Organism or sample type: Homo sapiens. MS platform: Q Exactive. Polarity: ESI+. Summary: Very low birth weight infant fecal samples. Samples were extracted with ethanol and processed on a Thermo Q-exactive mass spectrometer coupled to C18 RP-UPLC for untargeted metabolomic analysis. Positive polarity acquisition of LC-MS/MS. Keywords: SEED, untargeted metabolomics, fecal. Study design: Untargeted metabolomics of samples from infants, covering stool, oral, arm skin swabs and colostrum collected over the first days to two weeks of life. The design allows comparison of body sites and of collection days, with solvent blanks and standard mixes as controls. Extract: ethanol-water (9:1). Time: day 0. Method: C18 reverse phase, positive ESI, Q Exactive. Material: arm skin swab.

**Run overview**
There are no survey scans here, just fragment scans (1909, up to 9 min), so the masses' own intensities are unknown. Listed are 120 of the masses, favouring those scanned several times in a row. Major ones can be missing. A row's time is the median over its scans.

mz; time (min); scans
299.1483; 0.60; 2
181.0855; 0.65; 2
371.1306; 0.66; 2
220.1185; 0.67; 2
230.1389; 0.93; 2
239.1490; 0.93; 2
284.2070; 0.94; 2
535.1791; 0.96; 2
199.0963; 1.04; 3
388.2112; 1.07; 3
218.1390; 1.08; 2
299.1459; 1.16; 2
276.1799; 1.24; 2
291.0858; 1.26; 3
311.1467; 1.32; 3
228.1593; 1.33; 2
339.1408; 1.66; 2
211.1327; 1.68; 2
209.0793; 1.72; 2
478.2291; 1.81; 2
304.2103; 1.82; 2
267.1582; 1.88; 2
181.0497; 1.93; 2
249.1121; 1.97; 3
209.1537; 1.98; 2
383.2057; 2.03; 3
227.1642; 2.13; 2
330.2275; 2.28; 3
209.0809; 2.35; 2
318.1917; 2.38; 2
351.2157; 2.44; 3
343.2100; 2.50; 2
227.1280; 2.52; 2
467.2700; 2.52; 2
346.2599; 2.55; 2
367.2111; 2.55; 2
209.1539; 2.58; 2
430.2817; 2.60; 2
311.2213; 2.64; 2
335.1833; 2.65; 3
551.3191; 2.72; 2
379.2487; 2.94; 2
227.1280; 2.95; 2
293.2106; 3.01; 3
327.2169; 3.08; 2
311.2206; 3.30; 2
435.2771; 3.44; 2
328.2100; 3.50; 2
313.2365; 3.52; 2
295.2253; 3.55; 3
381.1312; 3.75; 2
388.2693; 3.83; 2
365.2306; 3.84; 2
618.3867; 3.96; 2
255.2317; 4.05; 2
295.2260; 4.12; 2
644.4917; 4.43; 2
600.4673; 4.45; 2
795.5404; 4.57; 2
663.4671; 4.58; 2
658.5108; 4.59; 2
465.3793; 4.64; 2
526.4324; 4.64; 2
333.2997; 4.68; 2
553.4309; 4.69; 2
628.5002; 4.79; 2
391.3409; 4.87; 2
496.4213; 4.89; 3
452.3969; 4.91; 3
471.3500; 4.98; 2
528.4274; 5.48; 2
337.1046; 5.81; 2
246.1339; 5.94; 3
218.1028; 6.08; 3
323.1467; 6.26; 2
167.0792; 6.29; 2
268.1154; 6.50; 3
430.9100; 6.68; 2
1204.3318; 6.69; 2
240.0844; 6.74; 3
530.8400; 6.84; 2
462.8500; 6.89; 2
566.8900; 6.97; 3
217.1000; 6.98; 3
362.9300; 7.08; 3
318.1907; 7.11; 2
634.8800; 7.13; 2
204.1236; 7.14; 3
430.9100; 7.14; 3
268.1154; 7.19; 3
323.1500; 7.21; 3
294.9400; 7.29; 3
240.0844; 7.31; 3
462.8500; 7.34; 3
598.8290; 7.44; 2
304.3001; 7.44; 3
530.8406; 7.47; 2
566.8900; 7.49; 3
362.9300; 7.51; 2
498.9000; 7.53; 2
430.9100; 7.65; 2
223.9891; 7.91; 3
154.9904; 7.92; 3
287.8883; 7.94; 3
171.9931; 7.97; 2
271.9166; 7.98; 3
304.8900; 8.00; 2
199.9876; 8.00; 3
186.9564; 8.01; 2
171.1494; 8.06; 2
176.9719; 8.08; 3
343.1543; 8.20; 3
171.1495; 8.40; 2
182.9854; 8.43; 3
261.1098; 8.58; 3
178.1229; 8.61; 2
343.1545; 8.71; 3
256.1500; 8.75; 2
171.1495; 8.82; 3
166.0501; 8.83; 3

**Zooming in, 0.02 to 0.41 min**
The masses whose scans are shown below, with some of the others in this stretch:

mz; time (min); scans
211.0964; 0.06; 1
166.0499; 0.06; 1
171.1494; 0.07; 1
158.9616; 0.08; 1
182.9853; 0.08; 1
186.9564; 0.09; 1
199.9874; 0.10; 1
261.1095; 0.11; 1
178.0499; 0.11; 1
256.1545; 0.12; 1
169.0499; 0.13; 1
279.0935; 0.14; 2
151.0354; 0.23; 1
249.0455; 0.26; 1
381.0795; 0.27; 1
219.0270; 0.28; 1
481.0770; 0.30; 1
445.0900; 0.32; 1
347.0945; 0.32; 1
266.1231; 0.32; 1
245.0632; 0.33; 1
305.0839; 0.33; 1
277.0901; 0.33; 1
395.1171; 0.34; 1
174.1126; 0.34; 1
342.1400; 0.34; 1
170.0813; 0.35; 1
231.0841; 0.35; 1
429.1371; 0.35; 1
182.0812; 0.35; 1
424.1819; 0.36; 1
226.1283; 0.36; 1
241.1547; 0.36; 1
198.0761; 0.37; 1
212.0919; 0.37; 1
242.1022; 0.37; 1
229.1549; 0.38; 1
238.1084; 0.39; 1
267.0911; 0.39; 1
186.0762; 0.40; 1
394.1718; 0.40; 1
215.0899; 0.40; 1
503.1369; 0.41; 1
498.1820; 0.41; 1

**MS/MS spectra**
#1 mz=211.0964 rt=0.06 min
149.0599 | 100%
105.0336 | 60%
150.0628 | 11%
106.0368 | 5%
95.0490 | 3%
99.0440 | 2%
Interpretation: Tentatively 2-(2-Hydroxyethoxy)ethyl benzoate, O=C(OCCOCCO)c1ccccc1 or a related isomer (C11H14O4, [M+H]+). Likely class: Benzene and substituted derivatives.
Possible structures for C11H14O4 [M+H]+ (probability):
  2-(2-Hydroxyethoxy)ethyl benzoate, O=C(OCCOCCO)c1ccccc1: 0.44
  something else: 0.56
Peak formulas, by exact mass:
  149.0599 = C9H9O2+ (C2H6O2 lost)
  105.0336 = C7H5O+

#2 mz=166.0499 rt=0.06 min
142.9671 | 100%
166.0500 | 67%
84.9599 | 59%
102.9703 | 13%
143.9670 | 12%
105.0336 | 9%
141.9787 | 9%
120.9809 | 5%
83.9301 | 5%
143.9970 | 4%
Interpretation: Tentative composition C8H8NO3+. A better scan would help confirm this. Much of the strong signal is not assigned to this ion.

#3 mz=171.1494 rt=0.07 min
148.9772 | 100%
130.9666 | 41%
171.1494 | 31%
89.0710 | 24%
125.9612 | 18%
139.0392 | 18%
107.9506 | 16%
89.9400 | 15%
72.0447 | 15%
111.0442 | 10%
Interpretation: Tentative composition C9H19N2O+. Much of the strong signal is not assigned to this ion.

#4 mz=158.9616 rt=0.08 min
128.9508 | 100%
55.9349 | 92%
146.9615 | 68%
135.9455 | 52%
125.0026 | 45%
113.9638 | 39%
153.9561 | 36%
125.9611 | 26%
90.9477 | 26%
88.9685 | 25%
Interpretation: Likely salt cluster ion.

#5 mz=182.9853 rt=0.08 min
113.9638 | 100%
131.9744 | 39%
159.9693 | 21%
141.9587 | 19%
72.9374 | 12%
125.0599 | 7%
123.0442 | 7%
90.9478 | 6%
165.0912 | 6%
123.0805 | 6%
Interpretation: Likely inorganic or metal-containing ion.

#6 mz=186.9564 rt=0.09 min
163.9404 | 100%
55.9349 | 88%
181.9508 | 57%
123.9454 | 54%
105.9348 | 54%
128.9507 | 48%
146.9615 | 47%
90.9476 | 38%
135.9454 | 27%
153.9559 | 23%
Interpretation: Likely inorganic or metal-containing ion.

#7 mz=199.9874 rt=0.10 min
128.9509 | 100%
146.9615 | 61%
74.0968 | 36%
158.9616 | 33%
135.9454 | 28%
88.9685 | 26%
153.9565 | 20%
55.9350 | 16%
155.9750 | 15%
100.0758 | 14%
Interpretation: Likely iron adduct ion: FeC5H8N2O3+.

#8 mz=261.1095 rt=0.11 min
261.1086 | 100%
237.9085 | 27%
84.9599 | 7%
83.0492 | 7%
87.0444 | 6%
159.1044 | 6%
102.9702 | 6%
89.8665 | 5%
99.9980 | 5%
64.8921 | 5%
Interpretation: Tentative composition C13H18NaO4+. Another ion of the same compound would help confirm this.

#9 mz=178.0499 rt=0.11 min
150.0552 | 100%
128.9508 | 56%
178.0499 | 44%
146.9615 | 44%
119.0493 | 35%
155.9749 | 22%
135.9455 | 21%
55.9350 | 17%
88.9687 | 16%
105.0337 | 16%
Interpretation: Tentative composition C9H8NO3+.

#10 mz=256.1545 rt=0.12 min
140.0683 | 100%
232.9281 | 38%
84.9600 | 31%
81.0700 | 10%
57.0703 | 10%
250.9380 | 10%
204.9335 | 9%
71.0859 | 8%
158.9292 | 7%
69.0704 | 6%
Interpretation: Tentative composition C13H22NO4+. Another ion of the same compound would help confirm this. Much of the strong signal is not assigned to this ion.

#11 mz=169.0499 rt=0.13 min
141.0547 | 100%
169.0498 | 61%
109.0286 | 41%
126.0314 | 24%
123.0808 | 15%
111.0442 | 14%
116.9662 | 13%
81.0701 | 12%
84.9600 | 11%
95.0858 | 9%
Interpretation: Ion C8H9O4+, likely [M+H]+ of C8H8O4; structure open.
Possible structures for C8H8O4 [M+H]+ (probability):
  (4-methoxy-6-oxocyclohexa-1,3-dien-1-yl) formate, COC1=CC=C(OC=O)C(=O)C1: 0.05
  3-methoxy-6-methylcyclohex-5-ene-1,2,4-trione, COC1C(=O)C=C(C)C(=O)C1=O: 0.04
  (4-hydroxy-3-methoxyphenyl) formate, COc1cc(OC=O)ccc1O: 0.03
  something else: 0.88
Peak formulas, by exact mass:
  169.0498 = C8H9O4+ precursor
  141.0547 = C7H9O3+ (CO lost)
  126.0314 = C6H6O3+•
  111.0442 = C6H7O2+ (C2H2O2 lost)
  109.0286 = C6H5O2+ (C2H4O2 lost)
  81.0701 = C6H9+ (C2O4 lost)

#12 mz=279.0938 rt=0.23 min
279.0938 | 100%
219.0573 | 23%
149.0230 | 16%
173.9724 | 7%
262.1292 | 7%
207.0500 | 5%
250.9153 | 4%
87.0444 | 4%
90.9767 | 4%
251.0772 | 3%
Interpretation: The ion is C18H16OP+. A better scan would help confirm this.

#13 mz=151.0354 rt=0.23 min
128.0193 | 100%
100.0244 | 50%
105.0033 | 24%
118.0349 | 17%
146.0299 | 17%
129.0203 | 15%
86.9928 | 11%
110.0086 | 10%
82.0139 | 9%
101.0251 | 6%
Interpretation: Likely magnesium adduct ion: MgC5H7N2O2+.

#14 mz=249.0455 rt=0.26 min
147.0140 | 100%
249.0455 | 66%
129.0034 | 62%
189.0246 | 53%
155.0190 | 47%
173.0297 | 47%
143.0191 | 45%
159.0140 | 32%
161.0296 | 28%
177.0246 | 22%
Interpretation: Mass differences fit C2H4O2 to 189.0246. Tentative formulas, best first: C6H9N4O7+ 0.15.

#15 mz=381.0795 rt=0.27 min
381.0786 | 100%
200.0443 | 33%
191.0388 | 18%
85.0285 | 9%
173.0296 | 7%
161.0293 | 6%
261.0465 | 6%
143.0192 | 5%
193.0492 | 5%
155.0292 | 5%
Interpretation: Tentative composition C15H18NaO10+. A better scan would help confirm this.
Peak formulas, by exact mass:
  381.0786 = C15H18NaO10+ precursor
  200.0443 = C10H9NaO3+•
  193.0492 = C10H9O4+
  85.0285 = C4H5O2+

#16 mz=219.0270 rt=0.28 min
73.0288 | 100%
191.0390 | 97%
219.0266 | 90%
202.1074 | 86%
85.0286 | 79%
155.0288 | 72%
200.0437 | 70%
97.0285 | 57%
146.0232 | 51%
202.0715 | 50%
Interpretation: Low-mass fragments fit 85.0286 C4H5O2+, 73.0288 C3H5O2+.

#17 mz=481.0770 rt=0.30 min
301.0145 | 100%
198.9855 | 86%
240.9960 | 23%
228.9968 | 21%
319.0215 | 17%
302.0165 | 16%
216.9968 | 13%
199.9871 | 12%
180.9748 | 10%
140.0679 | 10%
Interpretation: Mass differences fit C6H12O6 to 301.0145.

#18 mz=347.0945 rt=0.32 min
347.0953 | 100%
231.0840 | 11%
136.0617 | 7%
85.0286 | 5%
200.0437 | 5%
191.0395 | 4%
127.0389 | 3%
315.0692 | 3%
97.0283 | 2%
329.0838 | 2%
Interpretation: Tentative composition C12H20NaO10+.
Peak formulas, by exact mass:
  347.0953 = C12H20NaO10+ precursor
  329.0838 = C12H18NaO9+ (H2O lost)
  315.0692 = C11H16NaO9+ (CH4O lost)
  231.0840 = C8H16NaO6+
  127.0389 = C6H7O3+
  97.0283 = C5H5O2+
  85.0286 = C4H5O2+

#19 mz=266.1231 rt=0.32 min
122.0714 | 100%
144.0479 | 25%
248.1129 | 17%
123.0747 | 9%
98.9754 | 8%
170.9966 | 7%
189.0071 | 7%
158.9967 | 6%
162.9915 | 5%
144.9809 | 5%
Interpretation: Tentative composition C10H20NO7+. A better scan would help confirm this.

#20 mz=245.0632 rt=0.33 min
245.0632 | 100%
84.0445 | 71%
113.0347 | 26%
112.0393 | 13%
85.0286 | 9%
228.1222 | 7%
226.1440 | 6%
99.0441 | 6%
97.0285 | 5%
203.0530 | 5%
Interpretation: Tentative composition C8H14NaO7+. A better scan would help confirm this.

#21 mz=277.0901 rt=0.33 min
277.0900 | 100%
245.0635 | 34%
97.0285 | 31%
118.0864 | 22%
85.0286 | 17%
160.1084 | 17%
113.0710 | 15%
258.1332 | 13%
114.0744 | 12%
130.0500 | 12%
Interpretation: Mass differences fit CH4O to 245.0635. Low-mass fragments fit 130.0500 C5H8NO3+, 118.0864 C5H12NO2+, 113.0710 C5H9N2O+, 85.0286 C4H5O2+.

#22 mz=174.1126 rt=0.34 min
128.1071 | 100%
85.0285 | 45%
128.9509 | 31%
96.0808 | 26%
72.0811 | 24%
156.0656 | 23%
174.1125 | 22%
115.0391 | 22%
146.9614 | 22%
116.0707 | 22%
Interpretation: Ion C8H16NO3+, likely [M+H]+ of C8H15NO3; structure open.
Peak formulas, by exact mass:
  174.1125 = C8H16NO3+ precursor
  128.1071 = C7H14NO+ (CH2O2 lost)
  116.0707 = C5H10NO2+ (C3H6O lost)
  115.0391 = C5H7O3+ (C3H9N lost)
  96.0808 = C6H10N+ (C2H6O3 lost)
  85.0285 = C4H5O2+ (C4H11NO lost)
  72.0811 = C4H10N+

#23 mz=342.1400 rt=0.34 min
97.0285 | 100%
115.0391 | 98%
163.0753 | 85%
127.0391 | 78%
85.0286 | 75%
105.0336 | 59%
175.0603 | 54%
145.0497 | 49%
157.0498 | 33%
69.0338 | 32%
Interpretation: Ion C12H24NO10+, likely [M+NH4]+ of C12H20O10; structure open.
Peak formulas, by exact mass:
  175.0603 = C7H11O5+
  163.0753 = C10H11O2+
  157.0498 = C7H9O4+
  145.0497 = C6H9O4+
  127.0391 = C6H7O3+
  115.0391 = C5H7O3+
  105.0336 = C7H5O+
  97.0285 = C5H5O2+
  85.0286 = C4H5O2+
  69.0338 = C4H5O+

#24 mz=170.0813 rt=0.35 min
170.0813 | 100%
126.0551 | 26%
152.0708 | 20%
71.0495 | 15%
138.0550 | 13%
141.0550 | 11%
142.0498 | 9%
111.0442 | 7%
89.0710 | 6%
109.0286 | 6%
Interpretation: The ion is C8H12NO3+.
Possible structures for C8H12NO3 [M+H]+ (probability):
  1-(2-hydroxyethyl)-2-methylpyridin-1-ium-3,4-diol, Cc1c(O)c(O)cc[n+]1CCO: 0.10
  something else: 0.90
Peak formulas, by exact mass:
  170.0813 = C8H12NO3+ precursor
  152.0708 = C8H10NO2+ (H2O lost)
  142.0498 = C6H8NO3+ (C2H4 lost)
  141.0550 = C7H9O3+ (CH3N lost)
  138.0550 = C7H8NO2+ (CH4O lost)
  126.0551 = C6H8NO2+ (C2H4O lost)
  111.0442 = C6H7O2+ (C2H5NO lost)
  109.0286 = C6H5O2+ (C2H7NO lost)
  71.0495 = C4H7O+ (C4H5NO2 lost)

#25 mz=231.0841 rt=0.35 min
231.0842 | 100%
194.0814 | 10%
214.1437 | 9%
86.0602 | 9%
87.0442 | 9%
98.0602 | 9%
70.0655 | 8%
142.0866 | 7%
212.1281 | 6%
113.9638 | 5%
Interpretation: Low-mass fragments fit 87.0442 C4H7O2+, 86.0602 C4H8NO+, 70.0655 C4H8N+.

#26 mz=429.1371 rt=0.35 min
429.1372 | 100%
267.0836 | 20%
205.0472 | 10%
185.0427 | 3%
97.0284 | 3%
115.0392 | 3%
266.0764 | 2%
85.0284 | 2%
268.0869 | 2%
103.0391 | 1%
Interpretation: Tentatively COc1cc(C(O)C(O)CO)cc(OC)c1OC1OC(CO)C(O)C(O)C1O or a related isomer (C17H26O11, [M+Na]+). Likely class: Organooxygen compounds.
Peak formulas, by exact mass:
  429.1372 = C17H26NaO11+ precursor
  267.0836 = C11H16NaO6+
  266.0764 = C11H15NaO6+•
  205.0472 = C9H10NaO4+
  185.0427 = C6H10NaO5+
  115.0392 = C5H7O3+
  103.0391 = C4H7O3+
  97.0284 = C5H5O2+
  85.0284 = C4H5O2+

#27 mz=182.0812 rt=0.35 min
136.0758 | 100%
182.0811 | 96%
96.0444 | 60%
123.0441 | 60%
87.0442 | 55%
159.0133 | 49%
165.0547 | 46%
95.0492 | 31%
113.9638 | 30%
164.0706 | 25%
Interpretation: The ion is C9H12NO3+.
Peak formulas, by exact mass:
  182.0811 = C9H12NO3+ precursor
  165.0547 = C9H9O3+ (NH3 lost)
  164.0706 = C9H10NO2+ (H2O lost)
  136.0758 = C8H10NO+ (CH2O2 lost)
  123.0441 = C7H7O2+ (C2H5NO lost)
  96.0444 = C5H6NO+ (C4H6O2 lost)
  95.0492 = C6H7O+ (C3H5NO2 lost)
  87.0442 = C4H7O2+ (C5H5NO lost)

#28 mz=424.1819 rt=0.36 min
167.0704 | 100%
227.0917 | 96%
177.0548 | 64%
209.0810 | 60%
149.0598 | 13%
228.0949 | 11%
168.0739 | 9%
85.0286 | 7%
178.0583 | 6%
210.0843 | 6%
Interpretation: Comes out with scan 26, and together they fit one molecule, C17H26O11, as [M+Na]+ there and [M+NH4]+ here. So this ion is probably C17H30NO11+.
Possible structures for C17H26O11 [M+NH4]+ (probability):
  COc1cc(C(O)C(O)CO)cc(OC)c1OC1OC(CO)C(O)C(O)C1O: 0.15
  COc1cc(C(O)C(CO)OC2OC(CO)C(O)C(O)C2O)cc(OC)c1O: 0.13
  COc1cc(C(OC2OC(CO)C(O)C(O)C2O)C(O)CO)cc(OC)c1O: 0.12
  COc1cc(C(O)C(O)COC2OC(CO)C(O)C(O)C2O)cc(OC)c1O: 0.03
  something else: 0.57
Peak formulas, by exact mass:
  227.0917 = C11H15O5+
  209.0810 = C11H13O4+
  177.0548 = C10H9O3+
  167.0704 = C9H11O3+
  149.0598 = C9H9O2+
  85.0286 = C4H5O2+

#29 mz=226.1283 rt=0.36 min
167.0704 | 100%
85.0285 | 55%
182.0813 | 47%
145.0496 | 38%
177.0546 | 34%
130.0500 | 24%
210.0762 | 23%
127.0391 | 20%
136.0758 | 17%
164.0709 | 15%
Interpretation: The ion is C8H20NO6+. Much of the strong signal is not assigned to this ion.

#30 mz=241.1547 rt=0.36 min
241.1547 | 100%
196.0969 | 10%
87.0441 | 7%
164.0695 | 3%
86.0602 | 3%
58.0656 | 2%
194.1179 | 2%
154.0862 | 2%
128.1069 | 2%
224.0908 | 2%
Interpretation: Ion C12H21N2O3+, likely [M+H]+ of C12H20N2O3; structure open.
Peak formulas, by exact mass:
  241.1547 = C12H21N2O3+ precursor
  196.0969 = C10H14NO3+ (C2H7N lost)
  194.1179 = C11H16NO2+ (CH5NO lost)
  154.0862 = C8H12NO2+ (C4H9NO lost)
  128.1069 = C7H14NO+
  87.0441 = C4H7O2+
  86.0602 = C4H8NO+
  58.0656 = C3H8N+

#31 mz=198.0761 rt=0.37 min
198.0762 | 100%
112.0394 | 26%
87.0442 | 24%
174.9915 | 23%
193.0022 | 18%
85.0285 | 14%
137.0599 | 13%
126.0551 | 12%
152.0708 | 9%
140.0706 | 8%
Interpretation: Likely calcium adduct ion: CaC3H16N3O4+.

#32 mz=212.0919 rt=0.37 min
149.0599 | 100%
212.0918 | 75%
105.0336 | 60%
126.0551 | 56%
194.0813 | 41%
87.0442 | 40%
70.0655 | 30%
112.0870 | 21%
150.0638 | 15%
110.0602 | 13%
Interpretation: The ion is C10H14NO4+.
Peak formulas, by exact mass:
  212.0918 = C10H14NO4+ precursor
  194.0813 = C10H12NO3+ (H2O lost)
  149.0599 = C9H9O2+ (CH5NO2 lost)
  126.0551 = C6H8NO2+ (C4H6O2 lost)
  110.0602 = C6H8NO+
  105.0336 = C7H5O+
  87.0442 = C4H7O2+
  70.0655 = C4H8N+

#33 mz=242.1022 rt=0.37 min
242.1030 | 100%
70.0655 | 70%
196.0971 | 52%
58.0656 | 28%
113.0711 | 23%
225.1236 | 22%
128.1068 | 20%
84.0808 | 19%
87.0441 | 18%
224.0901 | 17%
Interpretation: Ion C11H16NO5+, likely [M+H]+ of C11H15NO5; structure open.
Peak formulas, by exact mass:
  242.1030 = C11H16NO5+ precursor
  196.0971 = C10H14NO3+ (CH2O2 lost)
  128.1068 = C7H14NO+
  87.0441 = C4H7O2+
  84.0808 = C5H10N+
  70.0655 = C4H8N+
  58.0656 = C3H8N+

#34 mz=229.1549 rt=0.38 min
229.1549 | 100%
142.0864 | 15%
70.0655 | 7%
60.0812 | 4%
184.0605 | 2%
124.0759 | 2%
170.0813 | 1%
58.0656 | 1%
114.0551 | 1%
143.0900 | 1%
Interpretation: [M]+ of C11H21N2O3, probably Tmap, CC(C(=O)N1CCCC1C(=O)[O-])[N+](C)(C)C.
Possible structures for C11H20N2O3 [M]+ (probability):
  Tmap, CC(C(=O)N1CCCC1C(=O)[O-])[N+](C)(C)C: 0.78
  something else: 0.22
Peak formulas, by exact mass:
  229.1549 = C11H21N2O3+ precursor
  170.0813 = C8H12NO3+ (C3H9N lost)
  142.0864 = C7H12NO2+ (C4H9NO lost)
  124.0759 = C7H10NO+
  114.0551 = C5H8NO2+
  70.0655 = C4H8N+ pyrrolinium (proline/pyrrolidine immonium)
  60.0812 = C3H10N+ protonated trimethylamine
  58.0656 = C3H8N+

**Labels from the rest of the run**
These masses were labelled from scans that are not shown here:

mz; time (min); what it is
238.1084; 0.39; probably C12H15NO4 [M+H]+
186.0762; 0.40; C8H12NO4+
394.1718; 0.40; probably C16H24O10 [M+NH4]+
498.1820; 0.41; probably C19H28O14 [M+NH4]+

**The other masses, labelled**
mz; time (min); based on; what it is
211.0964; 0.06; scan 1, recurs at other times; tentatively 2-(2-Hydroxyethoxy)ethyl benzoate or an isomer, C11H14O4 [M+H]+, usually a lab contaminant (perhaps background, or a peak's tail)
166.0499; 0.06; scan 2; tentatively C8H8NO3+ (the spectrum may be mixed)
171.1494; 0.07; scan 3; tentatively C9H19N2O+ (the spectrum may be mixed)
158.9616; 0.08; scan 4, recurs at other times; probably a salt cluster ion (perhaps background, or a peak's tail)
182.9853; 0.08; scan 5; probably an inorganic or metal-containing ion
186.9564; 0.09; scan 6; probably an inorganic or metal-containing ion
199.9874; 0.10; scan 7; probably an iron adduct ion
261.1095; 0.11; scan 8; tentatively C13H18NaO4+
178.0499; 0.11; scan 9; tentatively C9H8NO3+
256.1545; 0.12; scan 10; tentatively C13H22NO4+ (the spectrum may be mixed)
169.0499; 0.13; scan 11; probably C8H8O4 [M+H]+
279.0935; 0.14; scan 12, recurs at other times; probably C18H16OP+ (perhaps background, or a peak's tail)
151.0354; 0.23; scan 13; probably a magnesium adduct ion
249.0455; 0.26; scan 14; unassigned
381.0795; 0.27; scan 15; tentatively C15H18NaO10+
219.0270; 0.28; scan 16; unassigned
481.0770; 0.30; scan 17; unassigned
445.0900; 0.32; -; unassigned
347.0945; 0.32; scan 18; tentatively C12H20NaO10+
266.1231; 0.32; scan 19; tentatively C10H20NO7+
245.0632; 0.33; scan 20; tentatively C8H14NaO7+
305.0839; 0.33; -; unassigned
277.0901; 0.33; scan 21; unassigned
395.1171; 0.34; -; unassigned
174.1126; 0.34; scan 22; probably C8H15NO3 [M+H]+
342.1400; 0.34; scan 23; probably C12H20O10 [M+NH4]+
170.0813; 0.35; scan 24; C8H12NO3+
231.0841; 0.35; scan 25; unassigned
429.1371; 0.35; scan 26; tentatively COc1cc(C(O)C(O)CO)cc(OC)c1OC1OC(CO)C(O)C(O)C1O or an isomer, C17H26O11 [M+Na]+
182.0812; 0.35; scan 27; C9H12NO3+
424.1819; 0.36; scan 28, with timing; probably [M+NH4]+ of the molecule that gives 429.1371 (C17H26O11)
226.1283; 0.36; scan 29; probably C8H20NO6+ (the spectrum may be mixed)
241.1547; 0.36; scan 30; probably C12H20N2O3 [M+H]+
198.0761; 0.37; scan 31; probably a calcium adduct ion
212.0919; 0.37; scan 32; C10H14NO4+
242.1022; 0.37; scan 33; probably C11H15NO5 [M+H]+
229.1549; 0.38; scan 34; likely Tmap, C11H21N2O3 [M]+
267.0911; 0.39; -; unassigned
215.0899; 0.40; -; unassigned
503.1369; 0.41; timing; probably [M+Na]+ of the molecule that gives 498.1820 (C19H28O14)

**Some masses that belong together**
- At 0.35 min, 2 masses probably come from one molecule, tentatively COc1cc(C(O)C(O)CO)cc(OC)c1OC1OC(CO)C(O)C(O)C1O or an isomer (C17H26O11): 429.1371 [M+Na]+ and 424.1819 [M+NH4]+.
- At 0.41 min, 2 masses probably come from one molecule, C19H28O14: 498.1820 [M+NH4]+ and 503.1369 [M+Na]+.